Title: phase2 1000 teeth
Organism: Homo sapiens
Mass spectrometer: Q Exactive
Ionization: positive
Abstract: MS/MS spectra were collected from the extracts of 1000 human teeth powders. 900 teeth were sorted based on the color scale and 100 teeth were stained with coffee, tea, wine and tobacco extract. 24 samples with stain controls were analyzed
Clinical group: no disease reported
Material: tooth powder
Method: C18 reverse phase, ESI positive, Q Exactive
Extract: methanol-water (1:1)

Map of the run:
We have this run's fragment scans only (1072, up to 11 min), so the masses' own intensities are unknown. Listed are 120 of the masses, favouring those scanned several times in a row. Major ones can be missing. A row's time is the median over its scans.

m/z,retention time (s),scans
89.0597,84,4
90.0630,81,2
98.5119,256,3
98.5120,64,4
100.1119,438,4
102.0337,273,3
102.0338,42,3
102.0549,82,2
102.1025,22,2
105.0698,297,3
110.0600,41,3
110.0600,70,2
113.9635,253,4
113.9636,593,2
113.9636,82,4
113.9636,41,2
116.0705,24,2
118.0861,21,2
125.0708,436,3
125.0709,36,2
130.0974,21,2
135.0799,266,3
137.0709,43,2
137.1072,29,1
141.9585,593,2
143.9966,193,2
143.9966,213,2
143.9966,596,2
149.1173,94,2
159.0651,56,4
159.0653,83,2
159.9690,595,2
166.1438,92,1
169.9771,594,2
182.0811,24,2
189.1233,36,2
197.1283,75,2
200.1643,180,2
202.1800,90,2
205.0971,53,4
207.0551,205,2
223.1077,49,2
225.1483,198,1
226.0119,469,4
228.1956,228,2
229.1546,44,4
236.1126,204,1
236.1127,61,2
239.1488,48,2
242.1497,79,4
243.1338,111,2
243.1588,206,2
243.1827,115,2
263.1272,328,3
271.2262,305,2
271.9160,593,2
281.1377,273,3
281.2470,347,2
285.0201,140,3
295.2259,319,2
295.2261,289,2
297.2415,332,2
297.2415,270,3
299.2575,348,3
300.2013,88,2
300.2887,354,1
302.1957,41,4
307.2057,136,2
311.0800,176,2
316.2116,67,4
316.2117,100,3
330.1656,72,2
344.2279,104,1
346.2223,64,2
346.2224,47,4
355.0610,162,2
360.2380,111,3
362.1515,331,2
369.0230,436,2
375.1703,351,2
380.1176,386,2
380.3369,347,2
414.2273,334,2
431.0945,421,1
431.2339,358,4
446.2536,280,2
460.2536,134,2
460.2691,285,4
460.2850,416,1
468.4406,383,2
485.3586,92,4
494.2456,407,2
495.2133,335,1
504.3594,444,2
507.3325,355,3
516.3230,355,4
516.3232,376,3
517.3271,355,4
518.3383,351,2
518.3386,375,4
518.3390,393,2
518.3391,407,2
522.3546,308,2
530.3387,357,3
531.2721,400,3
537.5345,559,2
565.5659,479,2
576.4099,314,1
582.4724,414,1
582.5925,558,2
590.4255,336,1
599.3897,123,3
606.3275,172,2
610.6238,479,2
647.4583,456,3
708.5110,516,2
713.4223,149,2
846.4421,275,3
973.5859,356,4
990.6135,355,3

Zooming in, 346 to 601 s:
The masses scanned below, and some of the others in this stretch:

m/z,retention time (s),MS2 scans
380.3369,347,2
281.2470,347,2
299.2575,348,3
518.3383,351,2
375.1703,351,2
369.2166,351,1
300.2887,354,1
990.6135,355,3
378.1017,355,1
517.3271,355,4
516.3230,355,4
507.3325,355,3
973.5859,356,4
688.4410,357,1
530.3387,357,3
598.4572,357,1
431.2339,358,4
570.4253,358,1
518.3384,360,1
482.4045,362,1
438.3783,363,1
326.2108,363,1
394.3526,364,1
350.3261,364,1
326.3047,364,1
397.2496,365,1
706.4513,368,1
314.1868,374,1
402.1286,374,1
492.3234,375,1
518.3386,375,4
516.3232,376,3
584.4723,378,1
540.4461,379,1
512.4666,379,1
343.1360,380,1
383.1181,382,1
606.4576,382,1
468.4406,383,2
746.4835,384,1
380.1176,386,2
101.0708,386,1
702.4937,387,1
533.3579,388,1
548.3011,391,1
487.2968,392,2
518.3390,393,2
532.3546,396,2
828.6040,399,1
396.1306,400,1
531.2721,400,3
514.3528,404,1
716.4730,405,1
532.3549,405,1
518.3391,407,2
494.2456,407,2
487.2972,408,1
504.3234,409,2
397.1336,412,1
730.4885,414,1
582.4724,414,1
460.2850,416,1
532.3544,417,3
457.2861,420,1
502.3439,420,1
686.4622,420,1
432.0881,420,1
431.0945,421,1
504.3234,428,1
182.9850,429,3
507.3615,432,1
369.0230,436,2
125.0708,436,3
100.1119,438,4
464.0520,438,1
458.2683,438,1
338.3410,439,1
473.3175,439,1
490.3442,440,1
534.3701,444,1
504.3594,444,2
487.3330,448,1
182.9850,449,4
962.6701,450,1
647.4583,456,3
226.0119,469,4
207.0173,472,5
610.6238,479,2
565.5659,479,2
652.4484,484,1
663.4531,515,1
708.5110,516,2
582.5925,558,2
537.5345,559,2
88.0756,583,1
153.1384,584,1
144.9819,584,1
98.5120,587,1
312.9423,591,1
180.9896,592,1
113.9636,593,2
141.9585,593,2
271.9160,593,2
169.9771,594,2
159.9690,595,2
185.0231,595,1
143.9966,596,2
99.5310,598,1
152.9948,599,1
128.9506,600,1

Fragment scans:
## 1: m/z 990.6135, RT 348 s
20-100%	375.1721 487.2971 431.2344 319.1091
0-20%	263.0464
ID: Ion formula probably C58H90NO8P2+. Another ion of the same compound would help confirm this.
Annotated peaks:
431.2344 C25H36O4P+
375.1721 C21H28O4P+
319.1091 C17H20O4P+
263.0464 C13H12O4P+

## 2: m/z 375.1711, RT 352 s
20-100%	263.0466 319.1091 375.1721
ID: Ion formula probably C21H28O4P+.
Candidates for C21H27O4P [M+H]+, with the chance of each:
CCCCOP(=O)(OCCCC)Oc1cccc2c1Cc1ccccc1-2 (in silico) (11%)
CC(C)(C)c1ccc2c(c1)Cc1cc(C(C)(C)C)ccc1OP(=O)(O)O2 (5%)
not listed (84%)
Annotated peaks:
375.1721 precursor
319.1091 C17H20O4P+
263.0466 C13H12O4P+

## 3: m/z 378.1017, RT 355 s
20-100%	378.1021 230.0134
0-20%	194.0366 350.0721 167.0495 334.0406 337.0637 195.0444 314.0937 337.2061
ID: Ion formula probably C20H22Cl2NO2+.
Annotated peaks:
378.1021 precursor
350.0721 C18H18Cl2NO2+
334.0406 C17H14Cl2NO2+
230.0134 C10H10Cl2NO+
195.0444 C13H7O2+
194.0366 C10H9ClNO+
167.0495 C12H7O+

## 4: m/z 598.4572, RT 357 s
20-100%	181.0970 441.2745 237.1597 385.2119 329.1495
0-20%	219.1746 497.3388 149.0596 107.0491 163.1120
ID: Formula candidates: C36H60N3O4+ 0.29. Fragments with one fitting formula: 163.1120 C11H15O+, 107.0491 C7H7O+.

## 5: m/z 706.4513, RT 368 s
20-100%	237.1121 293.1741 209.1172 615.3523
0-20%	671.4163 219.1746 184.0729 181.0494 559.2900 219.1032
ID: Ion formula probably C39H64NO10+.
Annotated peaks:
671.4163 C39H59O9+
293.1741 C17H25O4+
237.1121 C13H17O4+
219.1746 C15H23O+
209.1172 C12H17O3+
181.0494 C9H9O4+

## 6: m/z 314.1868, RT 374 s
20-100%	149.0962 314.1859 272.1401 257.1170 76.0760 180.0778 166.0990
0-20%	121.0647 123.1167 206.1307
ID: Formula candidates: C18H24N3O2+ 0.11. Mass differences fit C3H6 to 272.1401. Fragments with one fitting formula: 149.0962 C10H13O+, 123.1167 C9H15+, 121.0647 C8H9O+, 76.0760 C3H10NO+.

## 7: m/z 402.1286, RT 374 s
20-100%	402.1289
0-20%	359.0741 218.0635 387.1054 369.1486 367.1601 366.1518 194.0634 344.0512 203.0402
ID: Formula candidates: C22H25ClNO2S+ 0.13. Mass differences fit HCl to 366.1518.

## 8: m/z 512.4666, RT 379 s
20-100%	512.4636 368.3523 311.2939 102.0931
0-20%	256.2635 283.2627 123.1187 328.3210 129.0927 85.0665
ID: Formula candidates: C31H62NO4+ 0.75. Assuming C31H62NO4+: fragment formulas: 368.3523 C23H46NO2+, 328.3210 C20H42NO2+, 311.2939 C20H39O2+, 283.2627 C18H35O2+, 256.2635 C16H34NO+.

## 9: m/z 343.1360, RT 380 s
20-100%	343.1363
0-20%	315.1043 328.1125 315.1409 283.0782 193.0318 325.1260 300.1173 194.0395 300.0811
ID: Formula candidates: C20H23O3S+ 0.53; C14H24NaO8+ 0.41. Assuming C20H23O3S+: peaks explained: 325.1260 C20H21O2S+, 315.1409 C19H23O2S+, 315.1043 C18H19O3S+, 283.0782 C17H15O2S+, 193.0318 C10H9O2S+. Mass differences fit H2O to 325.1260, CO to 315.1409, C2H4 to 315.1043.

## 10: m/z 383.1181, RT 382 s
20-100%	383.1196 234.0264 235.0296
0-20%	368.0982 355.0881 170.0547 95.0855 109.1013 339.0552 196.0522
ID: Mass differences fit C2H4 to 355.0881. Fragments with one fitting formula: 109.1013 C8H13+, 95.0855 C7H11+.

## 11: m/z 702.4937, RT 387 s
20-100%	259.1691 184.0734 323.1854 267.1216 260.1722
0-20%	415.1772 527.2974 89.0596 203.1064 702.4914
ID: Fragments with one fitting formula: 89.0596 C4H9O2+. Possible markers: 89.0596 (polyethylene glycol unit).

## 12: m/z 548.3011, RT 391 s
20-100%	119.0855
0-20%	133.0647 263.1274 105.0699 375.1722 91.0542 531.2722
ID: Ion formula probably C34H38N5O2+. This scan alone may not settle the call.
Annotated peaks:
133.0647 C9H9O+
119.0855 C9H11+
105.0699 C8H9+

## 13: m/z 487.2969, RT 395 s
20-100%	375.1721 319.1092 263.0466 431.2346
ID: [M+H]+ of C29H43O4P; best candidate, uncertain: CC(C)(C)c1cc2c(c(C(C)(C)C)c1)OP(=O)(O)Oc1c(cc(C(C)(C)C)cc1C(C)(C)C)C2. Likely class: Organic phosphoric acids and derivatives.
Candidates for C29H43O4P [M+H]+, with the chance of each:
CC(C)(C)c1cc2c(c(C(C)(C)C)c1)OP(=O)(O)Oc1c(cc(C(C)(C)C)cc1C(C)(C)C)C2 (54%)
CC(C)(C)c1ccc2c(C(C)(C)C)c1Cc1c(C(C)(C)C)ccc(c1C(C)(C)C)OP(=O)(O)O2 (4%)
COP1(=O)Oc2c(cc(C(C)(C)C)cc2C(C)(C)C)-c2cc(C(C)(C)C)cc(C(C)(C)C)c2O1 (4%)
CC(C)(C)c1cc2c(c(C(C)(C)C)c1)Cc1c(cc(C(C)(C)C)cc1C(C)(C)C)OP(=O)(O)O2 (4%)
not listed (34%)
Annotated peaks:
431.2346 C25H36O4P+
375.1721 C21H28O4P+
319.1092 C17H20O4P+
263.0466 C13H12O4P+

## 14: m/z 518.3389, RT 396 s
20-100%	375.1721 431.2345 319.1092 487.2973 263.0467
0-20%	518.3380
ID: Formula candidates: C30H49NO4P+ 0.34. Mass differences fit CH5N to 487.2973.

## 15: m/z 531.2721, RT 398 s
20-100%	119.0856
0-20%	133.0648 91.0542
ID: Formula candidates: C26H44O9P+ 0.39; C33H39O6+ 0.31; C25H43N2O8S+ 0.08. Fragments with one fitting formula: 119.0856 C9H11+.

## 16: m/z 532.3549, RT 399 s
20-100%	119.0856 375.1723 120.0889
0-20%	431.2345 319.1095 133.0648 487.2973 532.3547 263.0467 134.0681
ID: Mass differences fit C2H7N to 487.2973. Fragments with one fitting formula: 119.0856 C9H11+.

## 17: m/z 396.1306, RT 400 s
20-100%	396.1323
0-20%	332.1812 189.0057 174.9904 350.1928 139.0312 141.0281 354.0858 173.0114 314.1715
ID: No confident match or formula.

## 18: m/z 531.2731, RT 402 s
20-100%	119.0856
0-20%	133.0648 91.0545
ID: Ion formula probably C31H40NaO6+. Another ion of the same compound would help confirm this.
Annotated peaks:
133.0648 C9H9O+
119.0856 C9H11+

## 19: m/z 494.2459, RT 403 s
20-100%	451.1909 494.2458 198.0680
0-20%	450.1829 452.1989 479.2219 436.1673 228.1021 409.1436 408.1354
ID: Ion formula probably C36H32NO+. Possibly formed in the source.
Annotated peaks:
494.2458 precursor
479.2219 C35H29NO+•
452.1989 C33H26NO+
451.1909 C33H25NO+•
450.1829 C33H24NO+
436.1673 C32H22NO+

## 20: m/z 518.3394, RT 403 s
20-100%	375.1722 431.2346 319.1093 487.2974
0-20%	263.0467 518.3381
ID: Formula candidates: C30H49NO4P+ 0.23. Mass differences fit CH5N to 487.2974.

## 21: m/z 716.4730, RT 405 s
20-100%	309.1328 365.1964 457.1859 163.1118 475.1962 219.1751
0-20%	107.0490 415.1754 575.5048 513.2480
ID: C41H66NO9+; most likely C41H62O9 as [M+NH4]+. No structure assigned.
Candidates for C41H62O9 [M+NH4]+, with the chance of each:
CC(=O)OCC(CO)(COC(=O)CCc1cc(C(C)(C)C)c(O)c(C(C)(C)C)c1)COC(=O)CCc1cc(C(C)(C)C)c(O)c(C(C)(C)C)c1 (in silico) (18%)
not listed (82%)
Annotated peaks:
475.1962 C25H31O9+
415.1754 C23H27O7+
365.1964 C20H29O6+
309.1328 C16H21O6+
219.1751 C15H23O+
163.1118 C11H15O+
107.0490 C7H7O+

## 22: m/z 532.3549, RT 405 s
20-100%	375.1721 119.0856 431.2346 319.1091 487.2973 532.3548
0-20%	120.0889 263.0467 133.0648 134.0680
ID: Ion formula probably C31H48NO6+. The selected precursor is its M+2 isotope peak.

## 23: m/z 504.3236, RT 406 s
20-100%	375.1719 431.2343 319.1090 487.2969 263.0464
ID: [M+NH4]+ of C29H43O4P; best candidate, uncertain: CC(C)(C)c1cc2c(c(C(C)(C)C)c1)OP(=O)(O)Oc1c(cc(C(C)(C)C)cc1C(C)(C)C)C2.
Candidates for C29H43O4P [M+NH4]+, with the chance of each:
CC(C)(C)c1cc2c(c(C(C)(C)C)c1)OP(=O)(O)Oc1c(cc(C(C)(C)C)cc1C(C)(C)C)C2 (63%)
not listed (37%)
Annotated peaks:
487.2969 C29H44O4P+
431.2343 C25H36O4P+
375.1719 C21H28O4P+
319.1090 C17H20O4P+
263.0464 C13H12O4P+

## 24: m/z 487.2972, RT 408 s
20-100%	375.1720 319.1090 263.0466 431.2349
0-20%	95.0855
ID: [M+H]+ of C29H43O4P; best candidate, uncertain: CC(C)(C)c1cc2c(c(C(C)(C)C)c1)OP(=O)(O)Oc1c(cc(C(C)(C)C)cc1C(C)(C)C)C2. Likely class: Organic phosphoric acids and derivatives.
Candidates for C29H43O4P [M+H]+, with the chance of each:
CC(C)(C)c1cc2c(c(C(C)(C)C)c1)OP(=O)(O)Oc1c(cc(C(C)(C)C)cc1C(C)(C)C)C2 (54%)
CC(C)(C)c1ccc2c(C(C)(C)C)c1Cc1c(C(C)(C)C)ccc(c1C(C)(C)C)OP(=O)(O)O2 (4%)
COP1(=O)Oc2c(cc(C(C)(C)C)cc2C(C)(C)C)-c2cc(C(C)(C)C)cc(C(C)(C)C)c2O1 (4%)
CC(C)(C)c1cc2c(c(C(C)(C)C)c1)Cc1c(cc(C(C)(C)C)cc1C(C)(C)C)OP(=O)(O)O2 (4%)
not listed (34%)
Annotated peaks:
431.2349 C25H36O4P+
375.1720 C21H28O4P+
319.1090 C17H20O4P+
263.0466 C13H12O4P+

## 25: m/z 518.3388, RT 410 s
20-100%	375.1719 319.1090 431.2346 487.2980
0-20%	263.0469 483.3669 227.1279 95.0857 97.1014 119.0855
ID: Formula candidates: C30H49NO4P+ 0.51. The first would be C30H48NO4P as [M+H]+. Assuming C30H49NO4P+: fragment formulas: 487.2980 C29H44O4P+, 431.2346 C25H36O4P+, 375.1719 C21H28O4P+, 319.1090 C17H20O4P+, 263.0469 C13H12O4P+. Mass differences fit CH5N to 487.2980.

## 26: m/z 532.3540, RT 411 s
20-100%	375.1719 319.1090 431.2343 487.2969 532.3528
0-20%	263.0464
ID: Ion formula probably C31H48NO6+. The selected precursor is its M+2 isotope peak.

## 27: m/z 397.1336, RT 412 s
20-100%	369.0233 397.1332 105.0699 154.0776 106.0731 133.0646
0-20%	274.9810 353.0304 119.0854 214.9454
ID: Fragments with one fitting formula: 119.0854 C9H11+, 105.0699 C8H9+.

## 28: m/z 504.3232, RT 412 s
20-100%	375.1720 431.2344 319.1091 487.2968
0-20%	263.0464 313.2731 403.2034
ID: [M+NH4]+ of C29H43O4P; best candidate, uncertain: CC(C)(C)c1cc2c(c(C(C)(C)C)c1)OP(=O)(O)Oc1c(cc(C(C)(C)C)cc1C(C)(C)C)C2.
Candidates for C29H43O4P [M+NH4]+, with the chance of each:
CC(C)(C)c1cc2c(c(C(C)(C)C)c1)OP(=O)(O)Oc1c(cc(C(C)(C)C)cc1C(C)(C)C)C2 (63%)
not listed (37%)
Annotated peaks:
487.2968 C29H44O4P+
431.2344 C25H36O4P+
403.2034 C23H32O4P+
375.1720 C21H28O4P+
319.1091 C17H20O4P+
263.0464 C13H12O4P+

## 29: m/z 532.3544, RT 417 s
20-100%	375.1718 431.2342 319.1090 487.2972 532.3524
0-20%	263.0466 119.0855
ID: Ion formula probably C31H48NO6+. The selected precursor is its M+2 isotope peak.

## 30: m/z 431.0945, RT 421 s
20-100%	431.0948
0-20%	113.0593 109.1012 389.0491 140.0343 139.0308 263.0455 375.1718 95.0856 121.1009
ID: Ion formula probably C19H20NaO10+. This scan alone may not settle the call.
Annotated peaks:
431.0948 precursor
389.0491 C16H14NaO10+
121.1009 C9H13+
113.0593 C6H9O2+
109.1012 C8H13+
95.0856 C7H11+

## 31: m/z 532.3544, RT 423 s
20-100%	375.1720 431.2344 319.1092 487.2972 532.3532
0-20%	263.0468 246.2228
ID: Formula candidates: C31H51NO4P+ 0.40. Mass differences fit C2H7N to 487.2972.

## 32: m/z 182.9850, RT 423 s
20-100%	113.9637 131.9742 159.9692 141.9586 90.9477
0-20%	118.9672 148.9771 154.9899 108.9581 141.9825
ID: Reads as inorganic or metal-containing ion.

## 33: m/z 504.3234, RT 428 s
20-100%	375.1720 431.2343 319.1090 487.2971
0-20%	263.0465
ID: [M+NH4]+ of C29H43O4P; best candidate, uncertain: CC(C)(C)c1cc2c(c(C(C)(C)C)c1)OP(=O)(O)Oc1c(cc(C(C)(C)C)cc1C(C)(C)C)C2.
Candidates for C29H43O4P [M+NH4]+, with the chance of each:
CC(C)(C)c1cc2c(c(C(C)(C)C)c1)OP(=O)(O)Oc1c(cc(C(C)(C)C)cc1C(C)(C)C)C2 (63%)
not listed (37%)
Annotated peaks:
487.2971 C29H44O4P+
431.2343 C25H36O4P+
375.1720 C21H28O4P+
319.1090 C17H20O4P+
263.0465 C13H12O4P+

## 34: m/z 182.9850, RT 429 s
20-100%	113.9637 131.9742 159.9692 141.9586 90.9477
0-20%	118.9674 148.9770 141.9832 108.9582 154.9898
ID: Reads as inorganic or metal-containing ion.

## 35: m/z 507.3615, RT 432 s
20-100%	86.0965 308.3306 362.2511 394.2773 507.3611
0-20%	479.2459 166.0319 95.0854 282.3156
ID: Formula candidates: C29H51N2O3S+ 0.21. Fragments with one fitting formula: 86.0965 C5H12N+. Possible markers: 86.0965 (leucine or isoleucine immonium).

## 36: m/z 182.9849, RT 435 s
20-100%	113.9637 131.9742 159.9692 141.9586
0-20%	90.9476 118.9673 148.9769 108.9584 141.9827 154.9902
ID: Reads as inorganic or metal-containing ion.

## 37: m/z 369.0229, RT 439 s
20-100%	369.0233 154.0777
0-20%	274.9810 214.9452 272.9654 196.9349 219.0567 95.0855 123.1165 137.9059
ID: Reads as inorganic or metal-containing ion.

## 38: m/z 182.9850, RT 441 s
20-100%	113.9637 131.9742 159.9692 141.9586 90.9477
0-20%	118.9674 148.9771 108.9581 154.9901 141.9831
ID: Reads as inorganic or metal-containing ion.

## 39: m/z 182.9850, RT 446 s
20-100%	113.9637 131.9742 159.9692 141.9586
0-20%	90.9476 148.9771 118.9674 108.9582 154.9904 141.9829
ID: Probably not a sample metabolite as such: iron adduct ion, FeC5H7N2O2+.

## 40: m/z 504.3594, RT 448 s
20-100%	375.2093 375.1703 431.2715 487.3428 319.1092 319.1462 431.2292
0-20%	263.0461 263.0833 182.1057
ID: The ion is C30H51NO3P+. Another ion of the same compound would help confirm this. Some main peaks are unassigned, so the spectrum may be mixed.

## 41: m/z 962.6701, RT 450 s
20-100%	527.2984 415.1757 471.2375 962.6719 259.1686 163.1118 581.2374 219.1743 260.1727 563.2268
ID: Fragments with one fitting formula: 163.1118 C11H15O+.

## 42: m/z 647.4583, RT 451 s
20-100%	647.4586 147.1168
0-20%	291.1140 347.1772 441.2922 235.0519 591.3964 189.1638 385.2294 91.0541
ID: [M+H]+ of C42H63O3P; best candidate, uncertain: Irgafos 168, CC(C)(C)c1ccc(OP(Oc2ccc(C(C)(C)C)cc2C(C)(C)C)Oc2ccc(C(C)(C)C)cc2C(C)(C)C)c(C(C)(C)C)c1. Likely class: Benzene and substituted derivatives.
Candidates for C42H63O3P [M+H]+, with the chance of each:
Irgafos 168, CC(C)(C)c1ccc(OP(Oc2ccc(C(C)(C)C)cc2C(C)(C)C)Oc2ccc(C(C)(C)C)cc2C(C)(C)C)c(C(C)(C)C)c1 (62%)
tris(3,5-ditert-butylphenyl) phosphite, CC(C)(C)c1cc(OP(Oc2cc(C(C)(C)C)cc(C(C)(C)C)c2)Oc2cc(C(C)(C)C)cc(C(C)(C)C)c2)cc(C(C)(C)C)c1 (4%)
not listed (34%)
Annotated peaks:
647.4586 precursor
591.3964 C38H56O3P+
347.1772 C20H28O3P+
291.1140 C16H20O3P+
235.0519 C12H12O3P+
189.1638 C14H21+
147.1168 C11H15+
91.0541 C7H7+

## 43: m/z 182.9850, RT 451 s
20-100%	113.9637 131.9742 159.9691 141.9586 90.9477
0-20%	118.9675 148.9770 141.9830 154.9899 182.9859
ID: Reads as inorganic or metal-containing ion.

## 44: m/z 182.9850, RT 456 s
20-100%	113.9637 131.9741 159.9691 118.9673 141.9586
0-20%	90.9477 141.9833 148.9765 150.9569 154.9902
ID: Probably not a sample metabolite as such: iron adduct ion, FeC5H7N2O2+. This scan alone may not settle the call.

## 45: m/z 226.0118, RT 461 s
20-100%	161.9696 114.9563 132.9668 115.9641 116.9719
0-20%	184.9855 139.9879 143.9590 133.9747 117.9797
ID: Reads as inorganic or metal-containing ion.

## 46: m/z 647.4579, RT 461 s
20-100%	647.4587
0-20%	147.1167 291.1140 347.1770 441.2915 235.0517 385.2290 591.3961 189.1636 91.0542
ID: [M+H]+ of C42H63O3P; best candidate, uncertain: Irgafos 168, CC(C)(C)c1ccc(OP(Oc2ccc(C(C)(C)C)cc2C(C)(C)C)Oc2ccc(C(C)(C)C)cc2C(C)(C)C)c(C(C)(C)C)c1. Likely class: Benzene and substituted derivatives.
Candidates for C42H63O3P [M+H]+, with the chance of each:
Irgafos 168, CC(C)(C)c1ccc(OP(Oc2ccc(C(C)(C)C)cc2C(C)(C)C)Oc2ccc(C(C)(C)C)cc2C(C)(C)C)c(C(C)(C)C)c1 (62%)
tris(3,5-ditert-butylphenyl) phosphite, CC(C)(C)c1cc(OP(Oc2cc(C(C)(C)C)cc(C(C)(C)C)c2)Oc2cc(C(C)(C)C)cc(C(C)(C)C)c2)cc(C(C)(C)C)c1 (4%)
not listed (34%)
Annotated peaks:
647.4587 precursor
591.3961 C38H56O3P+
347.1770 C20H28O3P+
291.1140 C16H20O3P+
235.0517 C12H12O3P+
189.1636 C14H21+
147.1167 C11H15+
91.0542 C7H7+

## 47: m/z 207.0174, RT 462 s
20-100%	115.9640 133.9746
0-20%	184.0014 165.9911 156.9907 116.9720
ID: Reads as inorganic or metal-containing ion. This scan alone may not settle the call.

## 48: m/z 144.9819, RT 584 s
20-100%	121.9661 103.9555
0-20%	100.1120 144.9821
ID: Probably not a sample metabolite as such: iron adduct ion, FeC3H7NO2+. This scan alone may not settle the call.

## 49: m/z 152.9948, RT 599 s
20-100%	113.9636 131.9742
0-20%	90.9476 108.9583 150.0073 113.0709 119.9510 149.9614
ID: Reads as inorganic or metal-containing ion.

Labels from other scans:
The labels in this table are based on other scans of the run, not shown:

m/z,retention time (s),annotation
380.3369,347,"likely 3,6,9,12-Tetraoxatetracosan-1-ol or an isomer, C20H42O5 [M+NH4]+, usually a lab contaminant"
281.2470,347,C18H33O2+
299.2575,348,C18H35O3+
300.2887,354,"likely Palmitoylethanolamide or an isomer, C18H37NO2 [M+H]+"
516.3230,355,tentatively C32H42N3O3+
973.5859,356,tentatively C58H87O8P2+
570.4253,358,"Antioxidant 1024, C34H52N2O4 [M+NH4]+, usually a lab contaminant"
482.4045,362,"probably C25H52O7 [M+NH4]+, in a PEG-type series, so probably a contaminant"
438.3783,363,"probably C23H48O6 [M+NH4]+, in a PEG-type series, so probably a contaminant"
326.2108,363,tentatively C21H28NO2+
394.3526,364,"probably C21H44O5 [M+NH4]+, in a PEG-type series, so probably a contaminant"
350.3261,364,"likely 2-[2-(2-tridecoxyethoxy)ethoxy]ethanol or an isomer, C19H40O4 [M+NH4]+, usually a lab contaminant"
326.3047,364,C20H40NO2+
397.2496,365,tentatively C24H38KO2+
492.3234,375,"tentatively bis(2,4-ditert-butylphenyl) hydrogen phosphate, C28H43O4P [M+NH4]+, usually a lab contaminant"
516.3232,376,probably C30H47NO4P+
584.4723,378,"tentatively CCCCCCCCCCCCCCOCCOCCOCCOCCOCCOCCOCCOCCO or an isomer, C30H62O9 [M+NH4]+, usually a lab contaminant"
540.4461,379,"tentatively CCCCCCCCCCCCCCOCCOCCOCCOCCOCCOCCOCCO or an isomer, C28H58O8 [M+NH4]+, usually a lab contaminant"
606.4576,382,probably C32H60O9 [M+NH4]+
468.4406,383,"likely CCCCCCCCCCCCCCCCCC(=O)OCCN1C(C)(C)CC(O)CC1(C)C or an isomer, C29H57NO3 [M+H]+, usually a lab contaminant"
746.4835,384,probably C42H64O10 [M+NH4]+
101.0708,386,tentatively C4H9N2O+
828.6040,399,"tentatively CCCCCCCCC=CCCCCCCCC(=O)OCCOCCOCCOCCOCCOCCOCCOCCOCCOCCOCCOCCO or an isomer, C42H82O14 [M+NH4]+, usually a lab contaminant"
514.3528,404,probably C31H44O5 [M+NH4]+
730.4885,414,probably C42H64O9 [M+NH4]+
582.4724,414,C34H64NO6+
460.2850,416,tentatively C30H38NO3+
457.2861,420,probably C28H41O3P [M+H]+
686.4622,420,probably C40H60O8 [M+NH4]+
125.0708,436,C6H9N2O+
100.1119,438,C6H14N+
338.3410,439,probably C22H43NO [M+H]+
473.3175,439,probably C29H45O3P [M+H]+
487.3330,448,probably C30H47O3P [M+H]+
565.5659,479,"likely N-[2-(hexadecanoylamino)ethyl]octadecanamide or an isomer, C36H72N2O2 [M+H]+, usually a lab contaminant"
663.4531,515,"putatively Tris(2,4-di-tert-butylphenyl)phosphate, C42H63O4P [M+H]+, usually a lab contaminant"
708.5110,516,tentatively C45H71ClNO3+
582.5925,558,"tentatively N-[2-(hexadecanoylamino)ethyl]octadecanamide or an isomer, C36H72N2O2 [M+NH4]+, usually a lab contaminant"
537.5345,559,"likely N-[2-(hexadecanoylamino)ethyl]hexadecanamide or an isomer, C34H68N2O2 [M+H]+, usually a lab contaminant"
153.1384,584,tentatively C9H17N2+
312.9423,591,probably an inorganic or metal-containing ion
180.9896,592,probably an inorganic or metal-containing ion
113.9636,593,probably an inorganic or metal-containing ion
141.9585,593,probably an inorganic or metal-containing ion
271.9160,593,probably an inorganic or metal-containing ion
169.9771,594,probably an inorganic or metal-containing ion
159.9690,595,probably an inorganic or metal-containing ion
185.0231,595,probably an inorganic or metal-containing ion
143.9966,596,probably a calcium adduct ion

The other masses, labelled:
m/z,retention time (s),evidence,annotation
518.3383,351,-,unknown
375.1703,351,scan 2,tentatively C21H28O4P+
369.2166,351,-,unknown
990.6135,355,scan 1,tentatively C58H90NO8P2+
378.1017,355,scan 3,tentatively C20H22Cl2NO2+
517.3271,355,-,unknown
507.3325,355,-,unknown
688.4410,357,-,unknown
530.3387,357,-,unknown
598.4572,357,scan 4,unknown
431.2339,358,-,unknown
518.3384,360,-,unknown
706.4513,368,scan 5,tentatively C39H64NO10+
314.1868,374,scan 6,unknown
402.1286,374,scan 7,unknown
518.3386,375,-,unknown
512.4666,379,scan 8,unknown
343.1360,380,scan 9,unknown
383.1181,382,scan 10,unknown
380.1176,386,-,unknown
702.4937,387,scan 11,unknown
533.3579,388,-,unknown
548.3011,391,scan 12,tentatively C34H38N5O2+
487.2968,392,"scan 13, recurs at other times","tentatively CC(C)(C)c1cc2c(c(C(C)(C)C)c1)OP(=O)(O)Oc1c(cc(C(C)(C)C)cc1C(C)(C)C)C2, C29H43O4P [M+H]+, usually a lab contaminant (perhaps background, or a peak's tail)"
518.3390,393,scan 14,unknown
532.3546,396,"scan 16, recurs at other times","unknown (perhaps background, or a peak's tail)"
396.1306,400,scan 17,unknown
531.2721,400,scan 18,tentatively C31H40NaO6+
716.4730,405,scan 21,probably C41H62O9 [M+NH4]+
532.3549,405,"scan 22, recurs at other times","perhaps an isotope peak of C31H48NO6+ (perhaps background, or a peak's tail)"
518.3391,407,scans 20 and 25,unknown
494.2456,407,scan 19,tentatively C36H32NO+
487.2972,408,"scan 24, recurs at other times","tentatively CC(C)(C)c1cc2c(c(C(C)(C)C)c1)OP(=O)(O)Oc1c(cc(C(C)(C)C)cc1C(C)(C)C)C2, C29H43O4P [M+H]+, usually a lab contaminant (perhaps background, or a peak's tail)"
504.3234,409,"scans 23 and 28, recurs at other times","tentatively CC(C)(C)c1cc2c(c(C(C)(C)C)c1)OP(=O)(O)Oc1c(cc(C(C)(C)C)cc1C(C)(C)C)C2, C29H43O4P [M+NH4]+, usually a lab contaminant (perhaps background, or a peak's tail)"
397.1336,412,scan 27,unknown
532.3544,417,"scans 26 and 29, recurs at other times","perhaps an isotope peak of C31H48NO6+ (perhaps background, or a peak's tail)"
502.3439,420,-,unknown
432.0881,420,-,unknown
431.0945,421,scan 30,tentatively C19H20NaO10+
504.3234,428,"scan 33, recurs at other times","tentatively CC(C)(C)c1cc2c(c(C(C)(C)C)c1)OP(=O)(O)Oc1c(cc(C(C)(C)C)cc1C(C)(C)C)C2, C29H43O4P [M+NH4]+, usually a lab contaminant (perhaps background, or a peak's tail)"
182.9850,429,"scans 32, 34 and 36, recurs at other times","probably an inorganic or metal-containing ion (perhaps background, or a peak's tail)"
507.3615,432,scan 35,unknown
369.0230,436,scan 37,probably an inorganic or metal-containing ion
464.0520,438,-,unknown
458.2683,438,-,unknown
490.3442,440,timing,probably [M+NH4]+ of the molecule that gives 473.3175 (C29H45O3P)
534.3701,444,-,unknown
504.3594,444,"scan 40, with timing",probably [M+NH4]+ of the molecule that gives 487.3330 (C30H47O3P)
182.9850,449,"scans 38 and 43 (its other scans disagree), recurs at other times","probably an inorganic or metal-containing ion (perhaps background, or a peak's tail)"
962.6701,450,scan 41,unknown
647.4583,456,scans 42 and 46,"tentatively Irgafos 168, C42H63O3P [M+H]+, usually a lab contaminant"
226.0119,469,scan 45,probably an inorganic or metal-containing ion
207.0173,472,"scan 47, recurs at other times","probably an inorganic or metal-containing ion (perhaps background, or a peak's tail)"
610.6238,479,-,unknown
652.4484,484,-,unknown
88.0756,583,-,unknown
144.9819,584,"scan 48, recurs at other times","probably an iron adduct ion (perhaps background, or a peak's tail)"
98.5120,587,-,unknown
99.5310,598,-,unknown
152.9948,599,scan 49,probably an inorganic or metal-containing ion
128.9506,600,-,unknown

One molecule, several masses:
- At 439 s, 2 masses probably come from one molecule, C29H45O3P: 473.3175 [M+H]+ and 490.3442 [M+NH4]+.
- At 448 s, 2 masses probably come from one molecule, C30H47O3P: 487.3330 [M+H]+ and 504.3594 [M+NH4]+.